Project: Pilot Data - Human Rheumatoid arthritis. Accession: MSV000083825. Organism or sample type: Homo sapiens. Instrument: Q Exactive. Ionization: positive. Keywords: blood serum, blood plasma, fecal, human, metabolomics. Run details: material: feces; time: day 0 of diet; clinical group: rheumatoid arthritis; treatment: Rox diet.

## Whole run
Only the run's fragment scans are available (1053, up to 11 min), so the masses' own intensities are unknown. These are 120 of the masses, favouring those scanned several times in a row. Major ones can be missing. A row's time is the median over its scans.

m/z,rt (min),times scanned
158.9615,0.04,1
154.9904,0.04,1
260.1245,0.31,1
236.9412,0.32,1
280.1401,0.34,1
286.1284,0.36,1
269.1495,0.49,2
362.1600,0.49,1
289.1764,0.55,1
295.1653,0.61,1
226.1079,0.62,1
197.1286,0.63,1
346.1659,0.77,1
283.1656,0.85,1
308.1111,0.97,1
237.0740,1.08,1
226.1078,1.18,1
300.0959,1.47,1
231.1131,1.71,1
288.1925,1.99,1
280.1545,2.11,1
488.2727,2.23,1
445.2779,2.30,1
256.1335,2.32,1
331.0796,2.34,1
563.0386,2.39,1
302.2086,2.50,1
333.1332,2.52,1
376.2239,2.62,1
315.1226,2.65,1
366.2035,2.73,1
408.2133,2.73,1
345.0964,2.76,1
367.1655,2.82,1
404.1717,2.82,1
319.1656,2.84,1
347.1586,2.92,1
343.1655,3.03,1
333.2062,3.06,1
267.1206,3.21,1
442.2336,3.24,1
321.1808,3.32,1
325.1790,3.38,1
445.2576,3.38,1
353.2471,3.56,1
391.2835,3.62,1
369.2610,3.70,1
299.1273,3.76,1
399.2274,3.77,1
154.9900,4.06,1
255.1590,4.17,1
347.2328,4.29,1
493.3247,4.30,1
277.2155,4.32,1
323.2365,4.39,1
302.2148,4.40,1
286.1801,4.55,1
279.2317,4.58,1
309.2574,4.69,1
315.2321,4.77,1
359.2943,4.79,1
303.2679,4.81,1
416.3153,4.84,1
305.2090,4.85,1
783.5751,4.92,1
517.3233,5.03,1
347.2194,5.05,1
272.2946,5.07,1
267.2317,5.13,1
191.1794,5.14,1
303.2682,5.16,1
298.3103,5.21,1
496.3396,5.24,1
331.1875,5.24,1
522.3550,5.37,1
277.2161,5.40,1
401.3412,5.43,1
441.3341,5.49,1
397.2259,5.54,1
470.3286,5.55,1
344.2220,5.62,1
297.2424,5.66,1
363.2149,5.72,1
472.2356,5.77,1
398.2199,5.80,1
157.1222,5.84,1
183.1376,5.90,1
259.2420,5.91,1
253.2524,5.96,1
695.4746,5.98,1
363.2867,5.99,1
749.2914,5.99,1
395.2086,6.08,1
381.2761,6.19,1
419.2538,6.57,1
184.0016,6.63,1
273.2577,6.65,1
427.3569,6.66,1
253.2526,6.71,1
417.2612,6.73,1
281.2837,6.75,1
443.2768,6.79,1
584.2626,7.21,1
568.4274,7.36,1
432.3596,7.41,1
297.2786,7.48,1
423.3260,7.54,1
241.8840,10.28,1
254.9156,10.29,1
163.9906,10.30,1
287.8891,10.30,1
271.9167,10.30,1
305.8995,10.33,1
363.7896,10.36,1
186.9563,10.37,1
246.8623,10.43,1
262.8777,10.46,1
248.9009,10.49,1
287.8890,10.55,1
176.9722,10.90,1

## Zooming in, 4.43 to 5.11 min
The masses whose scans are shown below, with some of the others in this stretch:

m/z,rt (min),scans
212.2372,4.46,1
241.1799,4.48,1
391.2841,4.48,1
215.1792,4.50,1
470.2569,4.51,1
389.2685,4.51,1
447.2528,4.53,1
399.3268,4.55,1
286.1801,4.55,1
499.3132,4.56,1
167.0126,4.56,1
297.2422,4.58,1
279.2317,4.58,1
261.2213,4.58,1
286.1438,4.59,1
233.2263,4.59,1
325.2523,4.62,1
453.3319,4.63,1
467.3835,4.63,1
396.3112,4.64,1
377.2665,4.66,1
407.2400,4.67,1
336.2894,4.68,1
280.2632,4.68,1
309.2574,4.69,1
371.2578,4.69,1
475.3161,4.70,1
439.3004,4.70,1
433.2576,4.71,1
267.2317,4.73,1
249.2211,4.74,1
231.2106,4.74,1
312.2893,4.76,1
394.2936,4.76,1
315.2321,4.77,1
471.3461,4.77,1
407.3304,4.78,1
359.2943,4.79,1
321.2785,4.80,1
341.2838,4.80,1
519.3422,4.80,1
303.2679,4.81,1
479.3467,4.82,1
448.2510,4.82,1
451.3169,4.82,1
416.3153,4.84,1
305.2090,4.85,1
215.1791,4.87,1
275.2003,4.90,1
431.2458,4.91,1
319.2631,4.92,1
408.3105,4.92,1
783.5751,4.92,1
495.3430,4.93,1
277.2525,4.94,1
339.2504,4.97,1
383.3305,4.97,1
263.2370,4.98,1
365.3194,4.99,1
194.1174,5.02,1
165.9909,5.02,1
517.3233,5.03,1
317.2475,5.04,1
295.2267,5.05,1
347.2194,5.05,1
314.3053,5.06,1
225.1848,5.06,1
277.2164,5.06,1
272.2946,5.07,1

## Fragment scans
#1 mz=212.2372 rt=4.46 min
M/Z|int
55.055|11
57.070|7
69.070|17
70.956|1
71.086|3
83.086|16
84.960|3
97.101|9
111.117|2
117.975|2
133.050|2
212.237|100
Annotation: Composition C14H30N+; not identified further.
Assigned peaks: 212.237 C14H30N+ precursor; 111.117 C8H15+; 97.101 C7H13+; 83.086 C6H11+; 71.086 C5H11+; 69.070 C5H9+; 57.070 C4H9+; 55.055 C4H7+

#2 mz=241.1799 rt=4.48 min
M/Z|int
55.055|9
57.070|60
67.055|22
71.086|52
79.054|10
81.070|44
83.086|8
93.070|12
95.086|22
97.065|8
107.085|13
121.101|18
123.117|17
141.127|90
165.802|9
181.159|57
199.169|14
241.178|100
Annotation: Precursor loses C2H2O to 199.169, C2H4O2 to 181.159. Ranked ion formulas (unconfirmed): C14H25O3+, score 0.88. Assuming C14H25O3+: assigned product ions: 199.169 C12H23O2+, 181.159 C12H21O+, 141.127 C9H17O+, 123.117 C9H15+, 121.101 C9H13+, 107.085 C8H11+, 97.065 C6H9O+, 95.086 C7H11+, 93.070 C7H9+, 83.086 C6H11+, 81.070 C6H9+, 79.054 C6H7+, 71.086 C5H11+, 67.055 C5H7+, 57.070 C4H9+, 55.055 C4H7+. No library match.

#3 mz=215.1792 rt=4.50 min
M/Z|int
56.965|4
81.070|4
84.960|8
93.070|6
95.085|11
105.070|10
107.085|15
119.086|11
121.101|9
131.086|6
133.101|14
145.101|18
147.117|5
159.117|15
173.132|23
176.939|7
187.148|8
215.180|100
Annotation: Composition C16H23+; not identified further.
Assigned peaks: 215.180 C16H23+ precursor; 187.148 C14H19+; 173.132 C13H17+; 159.117 C12H15+; 147.117 C11H15+; 145.101 C11H13+; 133.101 C10H13+; 131.086 C10H11+; 121.101 C9H13+; 119.086 C9H11+; 107.085 C8H11+; 105.070 C8H9+; 95.085 C7H11+; 93.070 C7H9+; 81.070 C6H9+

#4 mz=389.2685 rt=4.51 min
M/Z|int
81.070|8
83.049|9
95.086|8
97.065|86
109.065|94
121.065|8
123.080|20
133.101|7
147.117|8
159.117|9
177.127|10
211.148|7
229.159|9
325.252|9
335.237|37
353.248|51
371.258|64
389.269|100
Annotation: Tentatively 12beta-Hydroxy-3-oxochol-4-en-24-oic Acid, CC(CCC(=O)O)C1CCC2C3CCC4=CC(=O)CCC4(C)C3CC(O)C12C or a related isomer (C24H36O4, [M+H]+).
Structure candidates for C24H36O4 [M+H]+, most likely first: 12beta-Hydroxy-3-oxochol-4-en-24-oic Acid, CC(CCC(=O)O)C1CCC2C3CCC4=CC(=O)CCC4(C)C3CC(O)C12C: 34%; 6beta-Hydroxy-3-oxochol-4-en-24-oic Acid, CC(CCC(=O)O)C1CCC2C3CC(O)C4=CC(=O)CCC4(C)C3CCC12C: 5%; not listed: 61%
Assigned peaks: 389.269 C24H37O4+ precursor; 371.258 C24H35O3+; 353.248 C24H33O2+; 335.237 C24H31O+; 325.252 C23H33O+; 229.159 C16H21O+; 211.148 C16H19+; 177.127 C12H17O+; 159.117 C12H15+; 147.117 C11H15+; 133.101 C10H13+; 123.080 C8H11O+; 121.065 C8H9O+; 109.065 C7H9O+; 97.065 C6H9O+; 95.086 C7H11+; 83.049 C5H7O+; 81.070 C6H9+

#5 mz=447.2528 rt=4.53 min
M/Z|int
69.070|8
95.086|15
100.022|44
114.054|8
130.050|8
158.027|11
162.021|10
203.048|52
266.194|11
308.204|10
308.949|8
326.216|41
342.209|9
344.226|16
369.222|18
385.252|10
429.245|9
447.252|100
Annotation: Ion formula probably C21H39N2O6S+.
Assigned peaks: 447.252 C21H39N2O6S+ precursor; 385.252 C20H37N2O3S+; 369.222 C19H33N2O3S+; 344.226 C18H34NO3S+; 342.209 C18H32NO3S+; 308.204 C18H30NOS+; 266.194 C16H28NS+; 158.027 C6H8NO2S+; 130.050 C5H8NO3+; 114.054 C5H8NO2+; 100.022 C4H6NS+; 95.086 C7H11+; 69.070 C5H9+

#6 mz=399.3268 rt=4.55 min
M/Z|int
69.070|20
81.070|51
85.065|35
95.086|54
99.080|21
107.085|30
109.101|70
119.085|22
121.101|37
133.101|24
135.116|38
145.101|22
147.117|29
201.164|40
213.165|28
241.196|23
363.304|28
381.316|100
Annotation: Composition C27H43O2+; not identified further. Class: Steroids and steroid derivatives.
Assigned peaks: 381.316 C27H41O+; 363.304 C27H39+; 241.196 C18H25+; 201.164 C15H21+; 147.117 C11H15+; 145.101 C11H13+; 135.116 C10H15+; 133.101 C10H13+; 121.101 C9H13+; 119.085 C9H11+; 109.101 C8H13+; 107.085 C8H11+; 99.080 C6H11O+; 95.086 C7H11+; 85.065 C5H9O+; 81.070 C6H9+; 69.070 C5H9+

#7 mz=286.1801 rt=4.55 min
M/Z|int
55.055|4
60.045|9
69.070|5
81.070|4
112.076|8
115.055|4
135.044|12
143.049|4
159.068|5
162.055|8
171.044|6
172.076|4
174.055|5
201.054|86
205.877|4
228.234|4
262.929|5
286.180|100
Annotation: Ion formula probably C18H24NO2+.

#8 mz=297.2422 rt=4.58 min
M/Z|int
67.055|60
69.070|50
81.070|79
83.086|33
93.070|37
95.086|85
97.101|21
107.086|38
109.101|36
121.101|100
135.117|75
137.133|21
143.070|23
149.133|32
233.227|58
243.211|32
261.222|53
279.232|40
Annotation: Composition C18H33O3+; not identified further.
Assigned peaks: 279.232 C18H31O2+; 261.222 C18H29O+; 243.211 C18H27+; 233.227 C17H29+; 149.133 C11H17+; 143.070 C7H11O3+; 137.133 C10H17+; 135.117 C10H15+; 121.101 C9H13+; 109.101 C8H13+; 107.086 C8H11+; 97.101 C7H13+; 95.086 C7H11+; 93.070 C7H9+; 83.086 C6H11+; 81.070 C6H9+; 69.070 C5H9+; 67.055 C5H7+

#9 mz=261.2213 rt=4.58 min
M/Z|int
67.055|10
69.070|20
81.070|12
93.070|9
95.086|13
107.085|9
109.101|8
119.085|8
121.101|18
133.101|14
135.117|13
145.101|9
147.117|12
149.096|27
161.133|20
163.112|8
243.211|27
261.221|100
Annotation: Composition C18H29O+; not identified further.
Assigned peaks: 261.221 C18H29O+ precursor; 243.211 C18H27+; 163.112 C11H15O+; 161.133 C12H17+; 149.096 C10H13O+; 147.117 C11H15+; 145.101 C11H13+; 135.117 C10H15+; 133.101 C10H13+; 121.101 C9H13+; 119.085 C9H11+; 109.101 C8H13+; 107.085 C8H11+; 95.086 C7H11+; 93.070 C7H9+; 81.070 C6H9+; 69.070 C5H9+; 67.055 C5H7+

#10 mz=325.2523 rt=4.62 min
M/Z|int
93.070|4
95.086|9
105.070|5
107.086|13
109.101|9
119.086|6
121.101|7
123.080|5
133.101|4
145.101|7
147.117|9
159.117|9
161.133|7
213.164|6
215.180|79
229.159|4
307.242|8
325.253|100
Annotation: Composition C23H33O+; not identified further.
Assigned peaks: 325.253 C23H33O+ precursor; 307.242 C23H31+; 229.159 C16H21O+; 215.180 C16H23+; 213.164 C16H21+; 161.133 C12H17+; 159.117 C12H15+; 147.117 C11H15+; 145.101 C11H13+; 133.101 C10H13+; 123.080 C8H11O+; 121.101 C9H13+; 119.086 C9H11+; 109.101 C8H13+; 107.086 C8H11+; 105.070 C8H9+; 95.086 C7H11+; 93.070 C7H9+

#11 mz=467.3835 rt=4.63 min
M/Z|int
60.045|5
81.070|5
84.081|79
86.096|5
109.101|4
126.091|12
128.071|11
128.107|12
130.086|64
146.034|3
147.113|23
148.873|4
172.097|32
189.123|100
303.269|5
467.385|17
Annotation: Likely formula C27H50N2O4 ([M+H]+, ion C27H51N2O4+).
Assigned peaks: 467.385 C27H51N2O4+ precursor; 303.269 C21H35O+; 189.123 C8H17N2O3+; 172.097 C8H14NO3+; 147.113 C6H15N2O2+; 130.086 C6H12NO2+; 128.107 C7H14NO+; 128.071 C6H10NO2+; 126.091 C7H12NO+; 109.101 C8H13+; 86.096 C5H12N+; 84.081 C5H10N+; 81.070 C6H9+; 60.045 C2H6NO+

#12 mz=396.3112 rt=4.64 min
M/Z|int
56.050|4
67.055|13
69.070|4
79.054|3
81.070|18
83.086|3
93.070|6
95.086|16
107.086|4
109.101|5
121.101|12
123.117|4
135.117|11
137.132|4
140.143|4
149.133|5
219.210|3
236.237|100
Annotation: Composition C23H42NO4+; not identified further. Class: Fatty Acyls.
Assigned peaks: 236.237 C16H30N+; 149.133 C11H17+; 140.143 C9H18N+; 137.132 C10H17+; 135.117 C10H15+; 123.117 C9H15+; 121.101 C9H13+; 109.101 C8H13+; 107.086 C8H11+; 95.086 C7H11+; 93.070 C7H9+; 81.070 C6H9+; 67.055 C5H7+

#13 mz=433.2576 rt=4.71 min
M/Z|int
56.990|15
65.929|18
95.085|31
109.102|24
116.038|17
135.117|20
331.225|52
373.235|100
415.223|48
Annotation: Ion formula probably C25H37O6+.

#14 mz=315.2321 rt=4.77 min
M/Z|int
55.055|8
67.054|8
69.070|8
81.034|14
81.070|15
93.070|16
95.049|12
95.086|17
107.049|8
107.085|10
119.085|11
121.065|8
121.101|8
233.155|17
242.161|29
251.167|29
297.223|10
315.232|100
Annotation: Ion formula probably C21H31O2+.
Assigned peaks: 315.232 C21H31O2+ precursor; 121.101 C9H13+; 121.065 C8H9O+; 119.085 C9H11+; 107.085 C8H11+; 107.049 C7H7O+; 95.086 C7H11+; 95.049 C6H7O+; 93.070 C7H9+; 81.070 C6H9+; 81.034 C5H5O+; 69.070 C5H9+; 67.054 C5H7+; 55.055 C4H7+

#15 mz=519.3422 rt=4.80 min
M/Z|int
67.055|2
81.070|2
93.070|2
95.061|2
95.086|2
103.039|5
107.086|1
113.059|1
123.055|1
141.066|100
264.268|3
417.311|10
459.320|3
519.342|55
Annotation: Ranked ion formulas (unconfirmed): C29H47N2O6+, score 0.79. Assuming C29H47N2O6+: peaks explained: 417.311 C25H41N2O3+, 141.066 C6H9N2O2+, 103.039 C4H7O3+. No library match.

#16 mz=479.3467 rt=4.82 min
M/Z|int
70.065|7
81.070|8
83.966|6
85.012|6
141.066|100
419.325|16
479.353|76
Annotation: Fragments with one fitting formula: 141.066 C6H9N2O2+, 81.070 C6H9+, 70.065 C4H8N+. Formula: undetermined. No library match.

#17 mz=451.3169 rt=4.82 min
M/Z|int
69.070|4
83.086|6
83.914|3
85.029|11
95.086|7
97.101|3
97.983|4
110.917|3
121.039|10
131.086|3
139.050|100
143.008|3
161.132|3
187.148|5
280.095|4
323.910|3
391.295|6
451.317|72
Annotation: Fragments with one fitting formula: 139.050 C6H7N2O2+, 95.086 C7H11+, 85.029 C4H5O2+, 83.086 C6H11+. Formula: undetermined. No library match.

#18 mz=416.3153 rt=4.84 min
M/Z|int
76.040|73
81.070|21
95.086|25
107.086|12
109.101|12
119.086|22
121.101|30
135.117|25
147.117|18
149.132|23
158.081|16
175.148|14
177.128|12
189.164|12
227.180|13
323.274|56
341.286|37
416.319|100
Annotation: Fragments with one fitting formula: 158.081 C7H12NO3+, 149.132 C11H17+, 147.117 C11H15+, 135.117 C10H15+, 121.101 C9H13+, 119.086 C9H11+, 109.101 C8H13+, 107.086 C8H11+, 95.086 C7H11+, 81.070 C6H9+, 76.040 C2H6NO2+. Formula: undetermined. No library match.

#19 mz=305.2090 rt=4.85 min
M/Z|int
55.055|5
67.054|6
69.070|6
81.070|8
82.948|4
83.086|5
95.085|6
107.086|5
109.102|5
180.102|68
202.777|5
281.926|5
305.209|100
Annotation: Fragments with one fitting formula: 109.102 C8H13+, 107.086 C8H11+, 95.085 C7H11+, 83.086 C6H11+, 81.070 C6H9+, 69.070 C5H9+, 67.054 C5H7+. Formula: undetermined. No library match.

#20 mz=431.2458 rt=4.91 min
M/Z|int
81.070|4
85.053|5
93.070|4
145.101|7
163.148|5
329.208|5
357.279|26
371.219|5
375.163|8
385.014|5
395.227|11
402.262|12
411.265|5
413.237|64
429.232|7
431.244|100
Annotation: Fragments with one fitting formula: 163.148 C12H19+, 145.101 C11H13+, 93.070 C7H9+, 81.070 C6H9+. Formula: undetermined. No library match.

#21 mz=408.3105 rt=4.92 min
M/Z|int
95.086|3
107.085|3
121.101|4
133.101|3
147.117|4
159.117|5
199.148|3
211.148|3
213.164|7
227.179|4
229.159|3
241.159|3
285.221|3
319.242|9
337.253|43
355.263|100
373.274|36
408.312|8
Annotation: Tentatively 7alpha-hydroxy-3-oxo-5beta-cholan-24-oate, CC(CCC(=O)O)C1CCC2C3C(O)CC4CC(=O)CCC4(C)C3CCC12C or a related isomer (C24H38O4, [M+NH4]+). Class: Steroids and steroid derivatives.
Assigned peaks: 408.312 C24H42NO4+ precursor; 373.274 C24H37O3+; 355.263 C24H35O2+; 337.253 C24H33O+; 319.242 C24H31+; 213.164 C16H21+; 159.117 C12H15+

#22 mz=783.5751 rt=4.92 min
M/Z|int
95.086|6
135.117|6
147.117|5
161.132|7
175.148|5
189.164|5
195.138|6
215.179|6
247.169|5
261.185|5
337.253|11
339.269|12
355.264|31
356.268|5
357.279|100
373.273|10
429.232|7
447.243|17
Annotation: Ion formula probably C48H79O8+.
Structure candidates for C48H78O8 [M+H]+, most likely first: CC(CCC(=O)O)C1CCC2C3C(O)CC4CC(OC(=O)CCC(C)C5CCC6C7C(O)CC8CC(O)CCC8(C)C7CC(O)C56C)CCC4(C)C3CCC12C: 8%; CC(CCC(=O)OC1CCC2(C)C(C1)CC(O)C1C2CC(O)C2(C)C(C(C)CCC(=O)O)CCC12)C1CCC2C3CCC4CC(O)CCC4(C)C3CC(O)C12C: 3%; not listed: 89%
Assigned peaks: 373.273 C24H37O3+; 357.279 C24H37O2+; 355.264 C24H35O2+; 339.269 C24H35O+; 337.253 C24H33O+; 261.185 C17H25O2+; 247.169 C16H23O2+; 215.179 C16H23+; 195.138 C12H19O2+; 189.164 C14H21+; 175.148 C13H19+; 161.132 C12H17+; 147.117 C11H15+; 135.117 C10H15+; 95.086 C7H11+

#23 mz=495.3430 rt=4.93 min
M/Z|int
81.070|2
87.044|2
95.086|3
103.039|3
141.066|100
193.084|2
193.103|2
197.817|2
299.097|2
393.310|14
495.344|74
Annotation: Fragments with one fitting formula: 141.066 C6H9N2O2+. Ranked ion formulas (unconfirmed): C27H47N2O6+, score 0.71. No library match.

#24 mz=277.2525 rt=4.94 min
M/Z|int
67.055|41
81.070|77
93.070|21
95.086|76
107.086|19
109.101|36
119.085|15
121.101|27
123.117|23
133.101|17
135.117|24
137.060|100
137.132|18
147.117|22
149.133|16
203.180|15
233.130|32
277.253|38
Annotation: Composition C19H33O+; not identified further.
Structure candidates for C19H32O [M+H]+, most likely first: 5alpha-Androstan-3beta-ol, CC12CCCC1C1CCC3CC(O)CCC3(C)C1CC2: 11%; not listed: 89%
Assigned peaks: 277.253 C19H33O+ precursor; 203.180 C15H23+; 149.133 C11H17+; 147.117 C11H15+; 137.132 C10H17+; 135.117 C10H15+; 133.101 C10H13+; 123.117 C9H15+; 121.101 C9H13+; 119.085 C9H11+; 109.101 C8H13+; 107.086 C8H11+; 95.086 C7H11+; 93.070 C7H9+; 81.070 C6H9+; 67.055 C5H7+

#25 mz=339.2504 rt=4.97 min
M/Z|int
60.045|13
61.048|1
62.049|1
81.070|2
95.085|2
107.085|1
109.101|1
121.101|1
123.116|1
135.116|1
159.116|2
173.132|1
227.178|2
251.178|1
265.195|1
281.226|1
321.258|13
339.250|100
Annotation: Composition C18H36NaO4+; not identified further.

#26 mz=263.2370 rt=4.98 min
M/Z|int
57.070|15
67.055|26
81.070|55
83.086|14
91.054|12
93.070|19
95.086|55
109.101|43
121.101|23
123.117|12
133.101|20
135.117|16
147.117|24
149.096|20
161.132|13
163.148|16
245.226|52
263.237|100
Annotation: Composition C18H31O+; not identified further. Class: Fatty Acyls.
Assigned peaks: 263.237 C18H31O+ precursor; 245.226 C18H29+; 163.148 C12H19+; 161.132 C12H17+; 149.096 C10H13O+; 147.117 C11H15+; 135.117 C10H15+; 133.101 C10H13+; 123.117 C9H15+; 121.101 C9H13+; 109.101 C8H13+; 95.086 C7H11+; 93.070 C7H9+; 91.054 C7H7+; 83.086 C6H11+; 81.070 C6H9+; 67.055 C5H7+; 57.070 C4H9+

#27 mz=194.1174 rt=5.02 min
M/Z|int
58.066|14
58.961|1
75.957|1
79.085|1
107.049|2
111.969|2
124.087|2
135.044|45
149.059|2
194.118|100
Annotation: [M]+ of C11H16NO2; best candidate, uncertain: (4-carboxyphenyl)methyl-trimethylazanium, C[N+](C)(C)Cc1ccc(C(=O)O)cc1.
Structure candidates for C11H16NO2 [M]+, most likely first: (4-carboxyphenyl)methyl-trimethylazanium, C[N+](C)(C)Cc1ccc(C(=O)O)cc1: 58%; (3-carboxyphenyl)methyl-trimethylazanium, C[N+](C)(C)Cc1cccc(C(=O)O)c1: 6%; not listed: 36%
Assigned peaks: 194.118 C11H16NO2+ precursor; 149.059 C9H9O2+; 135.044 C8H7O2+; 58.066 C3H8N+

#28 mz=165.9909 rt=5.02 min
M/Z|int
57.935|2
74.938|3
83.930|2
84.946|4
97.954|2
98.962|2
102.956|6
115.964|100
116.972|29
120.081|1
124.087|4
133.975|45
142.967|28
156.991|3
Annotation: Likely inorganic or metal-containing ion.

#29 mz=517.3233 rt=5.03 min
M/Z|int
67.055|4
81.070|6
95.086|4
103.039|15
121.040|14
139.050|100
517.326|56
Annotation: Fragments with one fitting formula: 139.050 C6H7N2O2+, 103.039 C4H7O3+, 81.070 C6H9+. Formula: undetermined. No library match.

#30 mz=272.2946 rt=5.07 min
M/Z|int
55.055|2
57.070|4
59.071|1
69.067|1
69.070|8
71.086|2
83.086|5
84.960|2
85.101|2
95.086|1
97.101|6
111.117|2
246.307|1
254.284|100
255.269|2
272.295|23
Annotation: Tentatively the lipid SPB 17:0;O (C17H37NO, [M+H]+).
Assigned peaks: 272.295 C17H38NO+ precursor; 254.284 C17H36N+; 97.101 C7H13+; 83.086 C6H11+; 69.070 C5H9+

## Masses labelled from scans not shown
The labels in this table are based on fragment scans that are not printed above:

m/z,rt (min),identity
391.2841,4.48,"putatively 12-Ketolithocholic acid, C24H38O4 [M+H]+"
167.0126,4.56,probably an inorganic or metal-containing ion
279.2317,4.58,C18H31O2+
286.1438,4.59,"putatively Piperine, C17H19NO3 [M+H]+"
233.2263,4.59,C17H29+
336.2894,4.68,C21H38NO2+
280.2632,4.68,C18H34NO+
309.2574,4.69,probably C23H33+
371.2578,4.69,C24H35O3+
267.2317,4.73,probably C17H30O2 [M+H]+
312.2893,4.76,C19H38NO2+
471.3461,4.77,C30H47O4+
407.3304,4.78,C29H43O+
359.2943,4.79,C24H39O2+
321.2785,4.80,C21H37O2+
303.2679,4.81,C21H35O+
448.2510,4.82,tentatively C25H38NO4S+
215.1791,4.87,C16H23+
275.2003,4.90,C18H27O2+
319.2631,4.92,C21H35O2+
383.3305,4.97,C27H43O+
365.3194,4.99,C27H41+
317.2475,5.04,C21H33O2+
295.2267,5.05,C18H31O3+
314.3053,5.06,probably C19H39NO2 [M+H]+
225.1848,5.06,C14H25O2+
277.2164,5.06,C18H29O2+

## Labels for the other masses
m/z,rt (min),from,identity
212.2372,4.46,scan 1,C14H30N+
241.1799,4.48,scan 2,not assigned
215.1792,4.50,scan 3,C16H23+
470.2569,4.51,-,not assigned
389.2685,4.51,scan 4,"tentatively 12beta-Hydroxy-3-oxochol-4-en-24-oic Acid or an isomer, C24H36O4 [M+H]+"
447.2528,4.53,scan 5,tentatively C21H39N2O6S+
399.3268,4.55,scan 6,C27H43O2+
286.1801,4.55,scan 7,tentatively C18H24NO2+
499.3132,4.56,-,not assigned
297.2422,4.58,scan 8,C18H33O3+
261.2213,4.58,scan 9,C18H29O+
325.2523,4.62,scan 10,C23H33O+
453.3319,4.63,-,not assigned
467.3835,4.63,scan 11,probably C27H50N2O4 [M+H]+
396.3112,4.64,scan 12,C23H42NO4+
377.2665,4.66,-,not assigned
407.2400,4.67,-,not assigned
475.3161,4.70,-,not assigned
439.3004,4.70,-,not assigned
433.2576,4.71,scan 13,tentatively C25H37O6+
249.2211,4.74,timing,probably [M+H-H2O]+ of the molecule that gives 267.2317 (C17H30O2)
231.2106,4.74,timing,probably [M+H-2H2O]+ of the molecule that gives 267.2317 (C17H30O2)
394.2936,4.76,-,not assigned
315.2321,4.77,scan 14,tentatively C21H31O2+
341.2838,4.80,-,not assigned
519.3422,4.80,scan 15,not assigned
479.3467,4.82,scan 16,not assigned
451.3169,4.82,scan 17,not assigned
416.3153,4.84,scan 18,not assigned
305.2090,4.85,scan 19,not assigned
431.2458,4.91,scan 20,not assigned
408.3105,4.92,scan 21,"tentatively 7alpha-hydroxy-3-oxo-5beta-cholan-24-oate or an isomer, C24H38O4 [M+NH4]+"
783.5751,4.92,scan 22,tentatively C48H79O8+
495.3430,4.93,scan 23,not assigned
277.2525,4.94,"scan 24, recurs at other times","C19H33O+ (perhaps background, or a peak's tail)"
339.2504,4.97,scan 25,probably C18H36NaO4+
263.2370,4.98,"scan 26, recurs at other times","C18H31O+ (perhaps background, or a peak's tail)"
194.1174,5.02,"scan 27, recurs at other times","tentatively (4-carboxyphenyl)methyl-trimethylazanium, C11H16NO2 [M]+, usually a lab contaminant (perhaps background, or a peak's tail)"
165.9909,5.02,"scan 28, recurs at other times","probably an inorganic or metal-containing ion (perhaps background, or a peak's tail)"
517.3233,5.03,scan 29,not assigned
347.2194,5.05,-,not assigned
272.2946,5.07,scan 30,"tentatively SPB 17:0;O, C17H37NO [M+H]+"

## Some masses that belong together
- At 4.73 min, 3 masses probably come from one molecule, C17H30O2: 267.2317 [M+H]+, 249.2211 [M+H-H2O]+ and 231.2106 [M+H-2H2O]+.